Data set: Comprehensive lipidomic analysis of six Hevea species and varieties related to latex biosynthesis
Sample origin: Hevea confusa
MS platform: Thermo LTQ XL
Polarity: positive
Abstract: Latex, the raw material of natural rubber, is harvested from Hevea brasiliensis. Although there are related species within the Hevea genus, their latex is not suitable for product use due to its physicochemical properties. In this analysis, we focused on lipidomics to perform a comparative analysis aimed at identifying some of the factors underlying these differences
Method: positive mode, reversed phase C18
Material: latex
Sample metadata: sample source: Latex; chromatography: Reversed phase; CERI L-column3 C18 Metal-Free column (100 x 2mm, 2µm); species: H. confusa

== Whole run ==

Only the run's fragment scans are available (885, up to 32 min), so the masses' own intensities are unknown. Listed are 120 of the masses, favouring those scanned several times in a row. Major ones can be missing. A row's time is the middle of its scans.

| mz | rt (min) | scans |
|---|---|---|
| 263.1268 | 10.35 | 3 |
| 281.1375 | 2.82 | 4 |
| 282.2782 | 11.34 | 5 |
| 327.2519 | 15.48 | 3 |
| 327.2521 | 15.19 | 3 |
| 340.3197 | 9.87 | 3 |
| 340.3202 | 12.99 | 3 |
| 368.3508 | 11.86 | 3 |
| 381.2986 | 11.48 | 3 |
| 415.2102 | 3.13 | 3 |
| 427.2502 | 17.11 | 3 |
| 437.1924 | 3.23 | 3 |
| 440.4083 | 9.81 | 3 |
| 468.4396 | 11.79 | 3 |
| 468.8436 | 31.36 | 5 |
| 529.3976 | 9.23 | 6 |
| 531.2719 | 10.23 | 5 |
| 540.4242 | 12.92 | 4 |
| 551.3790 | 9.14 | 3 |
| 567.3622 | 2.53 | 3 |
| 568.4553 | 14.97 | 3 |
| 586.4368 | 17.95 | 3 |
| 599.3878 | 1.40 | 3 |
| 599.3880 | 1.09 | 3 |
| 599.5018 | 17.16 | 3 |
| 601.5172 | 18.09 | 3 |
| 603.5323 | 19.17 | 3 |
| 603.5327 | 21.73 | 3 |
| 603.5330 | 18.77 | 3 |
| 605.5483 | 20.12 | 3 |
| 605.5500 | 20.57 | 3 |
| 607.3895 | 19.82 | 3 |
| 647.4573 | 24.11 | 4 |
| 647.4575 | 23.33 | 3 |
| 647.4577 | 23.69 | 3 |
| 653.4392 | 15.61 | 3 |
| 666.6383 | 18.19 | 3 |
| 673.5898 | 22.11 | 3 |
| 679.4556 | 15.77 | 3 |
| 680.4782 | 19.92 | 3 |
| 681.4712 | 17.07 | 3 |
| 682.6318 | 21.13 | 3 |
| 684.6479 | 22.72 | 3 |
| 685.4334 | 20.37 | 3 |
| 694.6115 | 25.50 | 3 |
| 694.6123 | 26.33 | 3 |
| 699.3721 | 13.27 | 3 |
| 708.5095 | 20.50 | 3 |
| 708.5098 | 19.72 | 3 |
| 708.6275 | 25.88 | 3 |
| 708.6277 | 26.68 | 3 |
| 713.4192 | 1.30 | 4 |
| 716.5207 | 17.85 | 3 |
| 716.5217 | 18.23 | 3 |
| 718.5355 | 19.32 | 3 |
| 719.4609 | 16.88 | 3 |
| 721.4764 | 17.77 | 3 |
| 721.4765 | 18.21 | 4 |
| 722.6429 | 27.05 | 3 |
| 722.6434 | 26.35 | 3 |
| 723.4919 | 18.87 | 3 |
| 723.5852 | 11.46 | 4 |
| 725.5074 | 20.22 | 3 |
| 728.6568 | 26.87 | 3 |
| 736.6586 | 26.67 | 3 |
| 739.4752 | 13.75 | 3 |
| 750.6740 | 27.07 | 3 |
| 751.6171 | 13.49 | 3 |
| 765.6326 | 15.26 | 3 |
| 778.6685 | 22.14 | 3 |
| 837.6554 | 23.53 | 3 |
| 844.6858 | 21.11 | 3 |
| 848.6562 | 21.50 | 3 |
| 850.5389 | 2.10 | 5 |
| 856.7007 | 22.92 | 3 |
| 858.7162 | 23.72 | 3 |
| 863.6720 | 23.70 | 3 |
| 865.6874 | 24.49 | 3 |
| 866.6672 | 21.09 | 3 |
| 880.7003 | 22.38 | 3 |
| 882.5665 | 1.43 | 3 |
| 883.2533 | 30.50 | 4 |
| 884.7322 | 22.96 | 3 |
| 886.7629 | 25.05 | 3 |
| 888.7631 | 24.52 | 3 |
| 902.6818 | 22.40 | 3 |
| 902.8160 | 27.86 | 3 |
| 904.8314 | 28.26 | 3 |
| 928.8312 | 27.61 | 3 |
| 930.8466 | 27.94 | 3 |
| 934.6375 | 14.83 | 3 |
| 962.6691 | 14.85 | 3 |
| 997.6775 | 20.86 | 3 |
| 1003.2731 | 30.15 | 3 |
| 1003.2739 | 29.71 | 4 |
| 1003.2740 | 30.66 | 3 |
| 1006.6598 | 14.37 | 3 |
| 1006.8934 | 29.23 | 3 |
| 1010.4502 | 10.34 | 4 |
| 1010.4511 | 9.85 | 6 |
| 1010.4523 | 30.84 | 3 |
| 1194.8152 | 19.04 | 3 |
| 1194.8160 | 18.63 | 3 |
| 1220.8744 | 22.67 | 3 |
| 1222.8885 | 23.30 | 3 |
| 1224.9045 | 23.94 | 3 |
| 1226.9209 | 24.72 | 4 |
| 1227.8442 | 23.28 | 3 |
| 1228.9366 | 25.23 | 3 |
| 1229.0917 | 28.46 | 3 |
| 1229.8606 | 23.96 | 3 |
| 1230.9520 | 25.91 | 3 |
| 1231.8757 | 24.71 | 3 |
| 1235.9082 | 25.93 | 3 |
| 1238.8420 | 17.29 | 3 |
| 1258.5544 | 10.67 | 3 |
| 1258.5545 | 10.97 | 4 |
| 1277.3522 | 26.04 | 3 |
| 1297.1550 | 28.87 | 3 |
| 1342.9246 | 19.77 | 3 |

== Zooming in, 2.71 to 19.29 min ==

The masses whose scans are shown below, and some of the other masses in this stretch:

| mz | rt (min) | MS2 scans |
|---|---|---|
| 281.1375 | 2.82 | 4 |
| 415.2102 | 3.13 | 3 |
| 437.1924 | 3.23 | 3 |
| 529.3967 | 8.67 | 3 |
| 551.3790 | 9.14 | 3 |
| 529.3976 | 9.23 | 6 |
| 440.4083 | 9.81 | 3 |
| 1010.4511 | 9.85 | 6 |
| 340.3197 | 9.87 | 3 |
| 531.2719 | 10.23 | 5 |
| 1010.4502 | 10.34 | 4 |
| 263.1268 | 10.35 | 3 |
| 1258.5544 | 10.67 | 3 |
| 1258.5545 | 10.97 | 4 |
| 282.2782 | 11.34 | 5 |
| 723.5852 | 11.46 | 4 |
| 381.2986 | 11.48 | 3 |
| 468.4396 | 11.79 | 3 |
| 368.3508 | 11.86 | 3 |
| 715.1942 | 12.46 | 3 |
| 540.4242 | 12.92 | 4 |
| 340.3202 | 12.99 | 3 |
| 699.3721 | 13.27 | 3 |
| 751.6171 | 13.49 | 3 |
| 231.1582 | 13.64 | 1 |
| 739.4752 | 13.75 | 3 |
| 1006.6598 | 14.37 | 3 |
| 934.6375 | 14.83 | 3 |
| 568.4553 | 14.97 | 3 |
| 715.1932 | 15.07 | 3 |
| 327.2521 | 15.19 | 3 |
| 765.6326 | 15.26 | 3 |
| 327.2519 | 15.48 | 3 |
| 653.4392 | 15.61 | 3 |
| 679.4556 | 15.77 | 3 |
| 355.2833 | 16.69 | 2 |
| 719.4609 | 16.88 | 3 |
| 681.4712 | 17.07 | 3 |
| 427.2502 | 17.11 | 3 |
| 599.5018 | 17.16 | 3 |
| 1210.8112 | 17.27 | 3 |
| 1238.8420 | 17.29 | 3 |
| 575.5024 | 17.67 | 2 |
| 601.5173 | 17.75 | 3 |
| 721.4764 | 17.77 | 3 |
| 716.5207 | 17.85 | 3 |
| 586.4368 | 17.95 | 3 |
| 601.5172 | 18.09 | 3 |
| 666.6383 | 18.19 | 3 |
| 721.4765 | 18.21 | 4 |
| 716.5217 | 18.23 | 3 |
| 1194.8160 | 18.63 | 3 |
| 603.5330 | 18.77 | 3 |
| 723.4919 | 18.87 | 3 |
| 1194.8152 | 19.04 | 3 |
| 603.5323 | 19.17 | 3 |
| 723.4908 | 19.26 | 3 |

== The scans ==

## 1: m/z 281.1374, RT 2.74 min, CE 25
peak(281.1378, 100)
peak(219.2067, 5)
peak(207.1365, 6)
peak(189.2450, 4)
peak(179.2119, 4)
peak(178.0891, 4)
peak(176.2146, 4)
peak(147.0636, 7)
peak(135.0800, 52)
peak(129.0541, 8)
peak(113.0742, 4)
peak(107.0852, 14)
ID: The ion is C15H21O5+. Confidence 0.99.
Peaks:
107.0852 = C8H11+
129.0541 = C6H9O3+
135.0800 = C9H11O+
147.0636 = C6H11O4+
207.1365 = C13H19O2+ loss of C2H2O3
281.1378 = precursor
Possible structures for C15H22O6 [M+H-H2O]+ (probability):
Cc1ccc(C2OC(CO)C(O)C(C(O)CO)O2)cc1C: 10%
Cc1ccc(C2OCC(O)C(C(O)C(O)CO)O2)cc1C: 5%
other: 85%

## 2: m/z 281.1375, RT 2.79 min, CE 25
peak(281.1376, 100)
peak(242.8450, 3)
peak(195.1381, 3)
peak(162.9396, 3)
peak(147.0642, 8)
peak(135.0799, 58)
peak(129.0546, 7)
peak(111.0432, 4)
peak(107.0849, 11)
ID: The ion is C15H21O5+. Confidence 0.99.
Peaks:
107.0849 = C8H11+
111.0432 = C6H7O2+
129.0546 = C6H9O3+
135.0799 = C9H11O+
147.0642 = C6H11O4+
281.1376 = precursor
Possible structures for C15H22O6 [M+H-H2O]+ (probability):
Cc1ccc(C2OC(CO)C(O)C(C(O)CO)O2)cc1C: 10%
Cc1ccc(C2OCC(O)C(C(O)C(O)CO)O2)cc1C: 5%
other: 85%

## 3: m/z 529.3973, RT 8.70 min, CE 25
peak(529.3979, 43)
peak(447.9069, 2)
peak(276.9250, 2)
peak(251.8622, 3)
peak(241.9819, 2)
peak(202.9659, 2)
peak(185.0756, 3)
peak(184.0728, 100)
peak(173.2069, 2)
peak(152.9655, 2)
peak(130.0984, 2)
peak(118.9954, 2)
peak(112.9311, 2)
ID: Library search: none. Formula candidates: C25H58N2O7P+, score 0.21.

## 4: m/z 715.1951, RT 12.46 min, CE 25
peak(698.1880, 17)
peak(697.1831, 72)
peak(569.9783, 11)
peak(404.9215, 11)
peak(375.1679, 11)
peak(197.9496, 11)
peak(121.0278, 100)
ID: Formula only (level 4): C32H34BrF3N8O3, [M+H]+.
Peaks:
121.0278 = C7H5O2+
697.1831 = C32H33BrF3N8O2+ loss of H2O

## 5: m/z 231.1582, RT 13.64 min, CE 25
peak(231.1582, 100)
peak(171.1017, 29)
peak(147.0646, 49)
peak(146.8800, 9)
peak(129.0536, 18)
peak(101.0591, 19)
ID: [M+H]+ of C12H22O4; best candidate, uncertain: Diisopropyl adipate, CC(C)OC(=O)CCCCC(=O)OC(C)C. Confidence 0.60.
Peaks:
101.0591 = C5H9O2+
129.0536 = C6H9O3+
147.0646 = C6H11O4+ loss of C6H12
231.1582 = precursor
Possible structures for C12H22O4 [M+H]+ (probability):
Diisopropyl adipate, CC(C)OC(=O)CCCCC(=O)OC(C)C: 60%
other: 40%

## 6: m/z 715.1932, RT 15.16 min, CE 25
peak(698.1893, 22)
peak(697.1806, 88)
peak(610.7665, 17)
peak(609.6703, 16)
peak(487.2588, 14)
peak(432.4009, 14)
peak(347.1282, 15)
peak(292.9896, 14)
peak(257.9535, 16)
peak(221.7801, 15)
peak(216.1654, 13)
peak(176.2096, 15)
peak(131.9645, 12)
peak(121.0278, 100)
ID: Ion C29H34ClF2N6O11+; neutral C29H33ClF2N6O11, RDBE 15; structure open.
Peaks:
697.1806 = C29H32ClF2N6O10+ loss of H2O
698.1893 = C29H33ClF2N6O10+•

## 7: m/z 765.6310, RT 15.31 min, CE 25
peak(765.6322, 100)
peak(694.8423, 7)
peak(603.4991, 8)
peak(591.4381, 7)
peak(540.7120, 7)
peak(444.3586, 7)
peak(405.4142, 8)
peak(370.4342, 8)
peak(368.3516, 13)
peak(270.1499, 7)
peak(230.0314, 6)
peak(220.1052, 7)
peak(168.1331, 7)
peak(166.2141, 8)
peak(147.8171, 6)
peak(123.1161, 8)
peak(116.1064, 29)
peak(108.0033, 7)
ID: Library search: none. No formula scored well.

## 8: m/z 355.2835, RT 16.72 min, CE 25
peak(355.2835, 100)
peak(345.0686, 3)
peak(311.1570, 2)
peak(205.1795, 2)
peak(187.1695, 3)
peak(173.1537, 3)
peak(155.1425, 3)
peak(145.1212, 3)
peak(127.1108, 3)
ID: The ion is C21H39O4+. Confidence 0.92.
Peaks:
127.1108 = C8H15O+
145.1212 = C8H17O2+
155.1425 = C10H19O+
173.1537 = C10H21O2+
205.1795 = C11H25O3+
355.2835 = precursor

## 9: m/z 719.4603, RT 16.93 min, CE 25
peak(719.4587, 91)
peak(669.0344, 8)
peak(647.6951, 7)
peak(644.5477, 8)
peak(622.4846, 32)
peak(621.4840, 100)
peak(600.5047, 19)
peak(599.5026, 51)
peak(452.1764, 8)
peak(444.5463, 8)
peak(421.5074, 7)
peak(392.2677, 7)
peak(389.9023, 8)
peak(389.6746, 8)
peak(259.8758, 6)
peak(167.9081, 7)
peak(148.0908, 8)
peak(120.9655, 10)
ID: Likely formula C39H69O8P ([M+Na]+, ion C39H69NaO8P+). Confidence 0.93.
Peaks:
621.4840 = C39H66NaO4+ loss of H3PO4
719.4587 = precursor

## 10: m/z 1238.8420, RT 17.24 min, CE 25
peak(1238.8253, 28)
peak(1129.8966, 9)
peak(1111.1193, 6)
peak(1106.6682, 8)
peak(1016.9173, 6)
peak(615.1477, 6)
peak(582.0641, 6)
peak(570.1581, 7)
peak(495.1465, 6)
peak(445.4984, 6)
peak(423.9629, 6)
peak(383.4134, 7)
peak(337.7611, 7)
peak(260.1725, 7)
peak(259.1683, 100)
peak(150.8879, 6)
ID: Tentative composition C63H113N11NaO12+. Confidence 0.55.
Peaks:
259.1683 = C17H23O2+
1238.8253 = precursor

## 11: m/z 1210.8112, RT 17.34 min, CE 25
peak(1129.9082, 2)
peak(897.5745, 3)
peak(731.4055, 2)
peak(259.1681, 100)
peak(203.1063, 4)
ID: Tentative composition C61H109N11NaO12+. A better scan would help confirm this. Confidence 0.70.
Peaks:
259.1681 = C17H23O2+
Possible structures for C61H109N11O12 [M+Na]+ (probability):
Cyclosporin B, CC=CCC(C)C(O)C1C(=O)NC(C)C(=O)N(C)CC(=O)N(C)C(CC(C)C)C(=O)NC(C(C)C)C(=O)N(C)C(CC(C)C)C(=O)NC(C)C(=O)NC(C)C(=O)N(C)C(CC(C)C)C(=O)N(C)C(CC(C)C)C(=O)N(C)C(C(C)C)C(=O)N1C: 14%
Cyclosporin E, CC=CCC(C)C(O)C1C(=O)NC(CC)C(=O)N(C)CC(=O)N(C)C(CC(C)C)C(=O)NC(C(C)C)C(=O)N(C)C(CC(C)C)C(=O)NC(C)C(=O)NC(C)C(=O)N(C)C(CC(C)C)C(=O)N(C)C(CC(C)C)C(=O)NC(C(C)C)C(=O)N1C: 5%
cyclosporin A metabolite M21, CC=CCC(C)C(O)C1C(=O)NC(CC)C(=O)N(C)CC(=O)NC(CC(C)C)C(=O)NC(C(C)C)C(=O)N(C)C(CC(C)C)C(=O)NC(C)C(=O)NC(C)C(=O)N(C)C(CC(C)C)C(=O)N(C)C(CC(C)C)C(=O)N(C)C(C(C)C)C(=O)N1C: 3%
other: 78%

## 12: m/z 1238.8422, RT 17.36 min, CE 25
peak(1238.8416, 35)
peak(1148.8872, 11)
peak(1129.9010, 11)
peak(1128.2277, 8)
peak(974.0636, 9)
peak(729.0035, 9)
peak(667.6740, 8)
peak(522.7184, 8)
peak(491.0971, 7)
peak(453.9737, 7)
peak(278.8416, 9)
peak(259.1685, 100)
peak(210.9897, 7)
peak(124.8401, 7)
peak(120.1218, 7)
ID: Tentative composition C63H113N11NaO12+. Confidence 0.55.
Peaks:
259.1685 = C17H23O2+
1238.8416 = precursor

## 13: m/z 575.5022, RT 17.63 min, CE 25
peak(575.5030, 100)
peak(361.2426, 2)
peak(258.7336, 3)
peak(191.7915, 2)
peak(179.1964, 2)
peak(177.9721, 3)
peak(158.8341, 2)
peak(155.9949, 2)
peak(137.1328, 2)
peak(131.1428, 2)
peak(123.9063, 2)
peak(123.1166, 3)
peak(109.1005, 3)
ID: Tentative composition C37H67O4+.

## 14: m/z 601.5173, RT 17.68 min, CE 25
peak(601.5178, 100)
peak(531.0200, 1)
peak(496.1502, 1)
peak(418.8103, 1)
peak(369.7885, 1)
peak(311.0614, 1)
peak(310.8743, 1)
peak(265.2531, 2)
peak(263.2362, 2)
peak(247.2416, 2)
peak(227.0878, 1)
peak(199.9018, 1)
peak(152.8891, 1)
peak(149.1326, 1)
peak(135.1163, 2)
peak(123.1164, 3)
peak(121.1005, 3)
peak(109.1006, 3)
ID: Tentative composition C39H69O4+. Confidence 0.88.
Peaks:
109.1006 = C8H13+
121.1005 = C9H13+
123.1164 = C9H15+
135.1163 = C10H15+
149.1326 = C11H17+
247.2416 = C18H31+
263.2362 = C18H31O+
601.5178 = precursor

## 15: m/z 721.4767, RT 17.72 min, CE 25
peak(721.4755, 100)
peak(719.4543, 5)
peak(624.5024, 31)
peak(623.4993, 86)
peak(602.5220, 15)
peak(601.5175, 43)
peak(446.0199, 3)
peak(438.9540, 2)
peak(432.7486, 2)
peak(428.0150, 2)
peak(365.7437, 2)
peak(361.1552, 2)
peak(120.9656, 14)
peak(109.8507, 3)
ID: A weak lead: PA 36:3, C39H71O8P, [M+Na]+. Confidence 0.63.
Peaks:
623.4993 = C39H68NaO4+ loss of H3PO4
721.4755 = precursor

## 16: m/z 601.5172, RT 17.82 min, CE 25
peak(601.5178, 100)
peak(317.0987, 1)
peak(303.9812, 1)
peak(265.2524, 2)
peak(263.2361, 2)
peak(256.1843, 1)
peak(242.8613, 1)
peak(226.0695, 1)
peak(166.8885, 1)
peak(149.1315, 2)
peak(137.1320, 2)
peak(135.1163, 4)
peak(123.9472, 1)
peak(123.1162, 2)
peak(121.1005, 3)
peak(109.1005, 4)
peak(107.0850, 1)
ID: Tentative composition C39H69O4+. Confidence 0.78.
Peaks:
107.0850 = C8H11+
109.1005 = C8H13+
121.1005 = C9H13+
123.1162 = C9H15+
135.1163 = C10H15+
137.1320 = C10H17+
149.1315 = C11H17+
263.2361 = C18H31O+
601.5178 = precursor

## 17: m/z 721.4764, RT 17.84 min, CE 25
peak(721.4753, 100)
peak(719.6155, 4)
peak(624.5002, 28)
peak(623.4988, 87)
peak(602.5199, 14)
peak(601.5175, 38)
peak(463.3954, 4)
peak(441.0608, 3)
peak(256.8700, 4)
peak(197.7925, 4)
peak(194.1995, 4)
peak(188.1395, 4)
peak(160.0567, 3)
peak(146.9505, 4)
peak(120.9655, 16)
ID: Likely formula C39H71O8P ([M+Na]+, ion C39H71NaO8P+). A better scan would help confirm this. Confidence 0.71.
Peaks:
623.4988 = C39H68NaO4+ loss of H3PO4
721.4753 = precursor

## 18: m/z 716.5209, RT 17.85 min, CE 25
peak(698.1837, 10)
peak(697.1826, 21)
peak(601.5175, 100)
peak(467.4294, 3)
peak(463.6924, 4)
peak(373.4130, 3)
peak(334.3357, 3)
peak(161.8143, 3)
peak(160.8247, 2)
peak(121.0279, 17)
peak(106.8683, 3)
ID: The ion is C39H75NO8P+. Confidence 0.91.
Peaks:
121.0279 = C7H5O2+

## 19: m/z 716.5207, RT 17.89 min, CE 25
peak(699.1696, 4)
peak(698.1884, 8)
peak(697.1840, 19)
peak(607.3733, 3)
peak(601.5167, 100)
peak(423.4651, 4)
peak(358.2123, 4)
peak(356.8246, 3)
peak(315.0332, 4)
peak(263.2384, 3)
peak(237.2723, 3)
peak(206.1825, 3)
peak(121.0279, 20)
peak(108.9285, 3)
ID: The ion is C39H75NO8P+. Confidence 0.91. Class: Glycerophospholipids.
Peaks:
121.0279 = C7H5O2+

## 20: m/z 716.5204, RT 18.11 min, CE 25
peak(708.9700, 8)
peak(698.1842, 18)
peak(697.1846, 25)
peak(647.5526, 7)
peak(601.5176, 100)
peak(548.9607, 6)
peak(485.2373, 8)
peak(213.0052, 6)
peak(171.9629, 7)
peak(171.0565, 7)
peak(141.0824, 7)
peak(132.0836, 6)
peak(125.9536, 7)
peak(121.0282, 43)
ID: The ion is C39H75NO8P+. Confidence 0.91. Class: Glycerophospholipids.
Peaks:
121.0282 = C7H5O2+
171.9629 = CH3NO7P+

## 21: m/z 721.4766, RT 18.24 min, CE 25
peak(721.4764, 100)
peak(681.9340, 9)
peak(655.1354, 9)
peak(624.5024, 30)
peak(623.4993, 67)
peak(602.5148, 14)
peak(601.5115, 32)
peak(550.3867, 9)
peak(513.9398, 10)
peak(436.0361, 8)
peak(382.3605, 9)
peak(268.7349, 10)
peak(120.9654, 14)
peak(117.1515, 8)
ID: Tentative composition C39H71NaO8P+. A better scan would help confirm this.

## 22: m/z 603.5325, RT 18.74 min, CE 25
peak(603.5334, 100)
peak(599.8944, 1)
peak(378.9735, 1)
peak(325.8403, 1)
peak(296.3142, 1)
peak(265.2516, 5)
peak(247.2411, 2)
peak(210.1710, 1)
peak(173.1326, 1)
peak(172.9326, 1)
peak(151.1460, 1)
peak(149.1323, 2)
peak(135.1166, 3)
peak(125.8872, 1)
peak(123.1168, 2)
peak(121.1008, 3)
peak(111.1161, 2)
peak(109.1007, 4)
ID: The ion is C39H71O4+. Confidence 0.92.
Peaks:
109.1007 = C8H13+
111.1161 = C8H15+
121.1008 = C9H13+
123.1168 = C9H15+
135.1166 = C10H15+
149.1323 = C11H17+
173.1326 = C13H17+
247.2411 = C18H31+
265.2516 = C18H33O+
603.5334 = precursor

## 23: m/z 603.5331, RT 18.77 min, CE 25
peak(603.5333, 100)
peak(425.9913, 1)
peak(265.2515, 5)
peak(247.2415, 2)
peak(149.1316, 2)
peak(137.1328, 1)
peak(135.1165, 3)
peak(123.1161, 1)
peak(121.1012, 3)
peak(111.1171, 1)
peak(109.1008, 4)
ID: The ion is C39H71O4+. Confidence 1.00. Class: Glycerolipids.
Peaks:
109.1008 = C8H13+
111.1171 = C8H15+
121.1012 = C9H13+
123.1161 = C9H15+
135.1165 = C10H15+
149.1316 = C11H17+
247.2415 = C18H31+
265.2515 = C18H33O+
603.5333 = precursor

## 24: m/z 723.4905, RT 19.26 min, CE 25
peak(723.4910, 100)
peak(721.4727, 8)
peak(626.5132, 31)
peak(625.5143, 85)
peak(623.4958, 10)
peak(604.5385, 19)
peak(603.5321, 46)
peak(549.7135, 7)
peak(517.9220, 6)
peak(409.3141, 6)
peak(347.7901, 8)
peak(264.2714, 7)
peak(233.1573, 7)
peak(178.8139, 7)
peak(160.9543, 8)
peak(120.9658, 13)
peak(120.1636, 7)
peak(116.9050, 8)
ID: Likely formula C39H73O8P ([M+Na]+, ion C39H73NaO8P+). Confidence 0.92.
Peaks:
625.5143 = C39H70NaO4+ loss of H3PO4
723.4910 = precursor

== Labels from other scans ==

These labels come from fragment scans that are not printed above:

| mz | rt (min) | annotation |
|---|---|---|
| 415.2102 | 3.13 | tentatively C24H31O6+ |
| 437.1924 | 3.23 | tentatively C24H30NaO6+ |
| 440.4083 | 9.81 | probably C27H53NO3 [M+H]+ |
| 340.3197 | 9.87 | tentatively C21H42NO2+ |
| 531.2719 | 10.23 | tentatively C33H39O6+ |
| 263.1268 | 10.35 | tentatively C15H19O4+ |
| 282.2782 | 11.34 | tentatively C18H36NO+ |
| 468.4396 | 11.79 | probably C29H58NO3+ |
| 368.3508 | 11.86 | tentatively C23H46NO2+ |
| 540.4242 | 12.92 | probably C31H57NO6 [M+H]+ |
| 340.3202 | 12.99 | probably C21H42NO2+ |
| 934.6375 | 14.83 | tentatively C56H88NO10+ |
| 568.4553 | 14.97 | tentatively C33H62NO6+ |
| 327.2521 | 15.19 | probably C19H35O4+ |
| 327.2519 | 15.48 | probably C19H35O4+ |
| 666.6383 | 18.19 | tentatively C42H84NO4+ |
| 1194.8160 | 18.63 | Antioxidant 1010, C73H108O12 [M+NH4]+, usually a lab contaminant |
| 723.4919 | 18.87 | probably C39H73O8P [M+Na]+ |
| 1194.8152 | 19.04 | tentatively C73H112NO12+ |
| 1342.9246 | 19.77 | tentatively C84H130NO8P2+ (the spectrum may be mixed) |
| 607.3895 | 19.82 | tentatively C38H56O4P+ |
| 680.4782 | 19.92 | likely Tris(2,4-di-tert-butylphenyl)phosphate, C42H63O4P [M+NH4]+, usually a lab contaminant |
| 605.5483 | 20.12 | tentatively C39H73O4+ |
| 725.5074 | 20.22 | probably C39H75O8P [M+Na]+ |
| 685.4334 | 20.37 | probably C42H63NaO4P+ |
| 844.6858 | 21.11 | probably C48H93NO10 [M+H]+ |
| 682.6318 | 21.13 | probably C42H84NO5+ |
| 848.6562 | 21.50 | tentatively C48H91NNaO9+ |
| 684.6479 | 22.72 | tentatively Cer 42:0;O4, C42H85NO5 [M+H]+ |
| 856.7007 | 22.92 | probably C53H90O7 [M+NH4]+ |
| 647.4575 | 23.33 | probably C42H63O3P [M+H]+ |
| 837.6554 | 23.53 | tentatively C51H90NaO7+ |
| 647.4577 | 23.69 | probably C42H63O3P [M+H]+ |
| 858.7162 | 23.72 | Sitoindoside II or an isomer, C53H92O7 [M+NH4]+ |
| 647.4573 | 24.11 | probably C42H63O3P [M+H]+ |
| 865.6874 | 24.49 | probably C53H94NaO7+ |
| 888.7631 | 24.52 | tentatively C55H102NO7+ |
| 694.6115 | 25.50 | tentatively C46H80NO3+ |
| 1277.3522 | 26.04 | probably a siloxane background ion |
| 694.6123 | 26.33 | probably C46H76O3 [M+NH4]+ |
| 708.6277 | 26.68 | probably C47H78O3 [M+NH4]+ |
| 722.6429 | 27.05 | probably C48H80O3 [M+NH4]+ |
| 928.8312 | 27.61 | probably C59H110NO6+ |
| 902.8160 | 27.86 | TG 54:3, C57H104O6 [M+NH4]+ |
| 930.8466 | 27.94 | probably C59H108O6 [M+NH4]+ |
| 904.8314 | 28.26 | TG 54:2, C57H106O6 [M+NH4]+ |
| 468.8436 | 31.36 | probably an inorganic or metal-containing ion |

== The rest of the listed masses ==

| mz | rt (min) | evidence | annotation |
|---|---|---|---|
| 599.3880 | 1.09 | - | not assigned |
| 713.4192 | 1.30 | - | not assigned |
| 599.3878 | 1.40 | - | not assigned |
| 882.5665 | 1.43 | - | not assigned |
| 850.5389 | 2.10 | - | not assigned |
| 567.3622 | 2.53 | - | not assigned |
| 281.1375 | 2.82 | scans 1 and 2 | C15H21O5+ |
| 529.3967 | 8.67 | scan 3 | not assigned |
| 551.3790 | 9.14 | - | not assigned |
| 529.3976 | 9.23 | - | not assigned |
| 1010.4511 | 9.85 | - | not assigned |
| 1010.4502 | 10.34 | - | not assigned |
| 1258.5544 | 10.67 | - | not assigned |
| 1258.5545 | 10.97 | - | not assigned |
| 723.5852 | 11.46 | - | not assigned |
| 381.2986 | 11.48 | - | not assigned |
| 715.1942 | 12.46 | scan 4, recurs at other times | probably C32H34BrF3N8O3 [M+H]+ (perhaps background, or a peak's tail) |
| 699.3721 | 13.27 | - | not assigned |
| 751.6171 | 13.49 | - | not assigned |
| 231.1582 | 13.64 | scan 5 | tentatively Diisopropyl adipate, C12H22O4 [M+H]+, usually a lab contaminant |
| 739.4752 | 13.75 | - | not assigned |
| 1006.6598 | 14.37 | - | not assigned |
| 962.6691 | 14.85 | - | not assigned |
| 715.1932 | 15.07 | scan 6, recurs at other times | C29H34ClF2N6O11+ (perhaps background, or a peak's tail) |
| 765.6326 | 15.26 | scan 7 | not assigned |
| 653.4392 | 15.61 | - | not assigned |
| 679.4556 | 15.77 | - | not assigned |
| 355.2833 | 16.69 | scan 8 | C21H39O4+ |
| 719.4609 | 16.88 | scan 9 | probably C39H69O8P [M+Na]+ |
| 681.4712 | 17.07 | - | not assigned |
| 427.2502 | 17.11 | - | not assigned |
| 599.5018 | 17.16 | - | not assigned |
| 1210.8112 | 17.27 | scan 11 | tentatively C61H109N11NaO12+ |
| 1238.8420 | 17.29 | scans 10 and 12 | tentatively C63H113N11NaO12+ |
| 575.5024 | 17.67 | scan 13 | tentatively C37H67O4+ |
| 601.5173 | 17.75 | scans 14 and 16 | tentatively C39H69O4+ |
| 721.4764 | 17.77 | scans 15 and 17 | tentatively PA 36:3, C39H71O8P [M+Na]+ |
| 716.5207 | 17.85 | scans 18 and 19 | C39H75NO8P+ |
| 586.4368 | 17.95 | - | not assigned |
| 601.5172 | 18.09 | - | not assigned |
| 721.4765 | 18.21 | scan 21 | tentatively C39H71NaO8P+ |
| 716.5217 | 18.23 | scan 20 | C39H75NO8P+ |
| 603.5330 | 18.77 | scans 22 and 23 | C39H71O4+ |
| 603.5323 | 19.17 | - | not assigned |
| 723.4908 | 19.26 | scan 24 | probably C39H73O8P [M+Na]+ |
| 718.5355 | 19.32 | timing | probably [M+NH4]+ of the molecule that gives 723.4908 (C39H73O8P) |
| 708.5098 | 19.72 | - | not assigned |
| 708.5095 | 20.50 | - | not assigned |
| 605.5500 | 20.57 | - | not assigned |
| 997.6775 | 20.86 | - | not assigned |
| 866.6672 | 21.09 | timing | probably [M+Na]+ of the molecule that gives 844.6858 (C48H93NO10) |
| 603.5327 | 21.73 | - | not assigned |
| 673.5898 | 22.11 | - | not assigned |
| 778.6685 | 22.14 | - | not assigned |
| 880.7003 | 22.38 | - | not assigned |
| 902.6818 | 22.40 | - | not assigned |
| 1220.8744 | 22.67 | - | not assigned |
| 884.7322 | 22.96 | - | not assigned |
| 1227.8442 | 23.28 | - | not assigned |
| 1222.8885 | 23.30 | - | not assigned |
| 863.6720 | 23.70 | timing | probably [M+Na]+ of the molecule that gives 858.7162 (Sitoindoside II or an isomer) |
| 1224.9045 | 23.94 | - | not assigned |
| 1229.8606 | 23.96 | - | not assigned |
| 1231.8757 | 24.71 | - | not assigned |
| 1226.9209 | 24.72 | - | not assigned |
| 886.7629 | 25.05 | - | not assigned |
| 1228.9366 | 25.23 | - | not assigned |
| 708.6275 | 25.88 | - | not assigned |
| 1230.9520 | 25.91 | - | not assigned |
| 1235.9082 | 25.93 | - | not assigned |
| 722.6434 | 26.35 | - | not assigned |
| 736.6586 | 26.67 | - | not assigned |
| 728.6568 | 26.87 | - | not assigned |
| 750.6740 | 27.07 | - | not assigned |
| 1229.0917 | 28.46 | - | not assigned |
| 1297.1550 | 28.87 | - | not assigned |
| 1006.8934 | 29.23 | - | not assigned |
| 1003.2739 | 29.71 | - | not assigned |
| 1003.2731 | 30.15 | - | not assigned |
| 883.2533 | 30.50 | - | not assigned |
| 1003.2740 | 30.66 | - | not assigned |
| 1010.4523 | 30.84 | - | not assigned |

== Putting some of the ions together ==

- At 19.26 min, 2 masses probably come from one molecule, C39H73O8P: 723.4908 [M+Na]+ and 718.5355 [M+NH4]+.
- At 21.11 min, 2 masses probably come from one molecule, C48H93NO10: 844.6858 [M+H]+ and 866.6672 [M+Na]+.
- At 23.72 min, 2 masses probably come from one molecule, Sitoindoside II or an isomer (C53H92O7): 858.7162 [M+NH4]+ and 863.6720 [M+Na]+.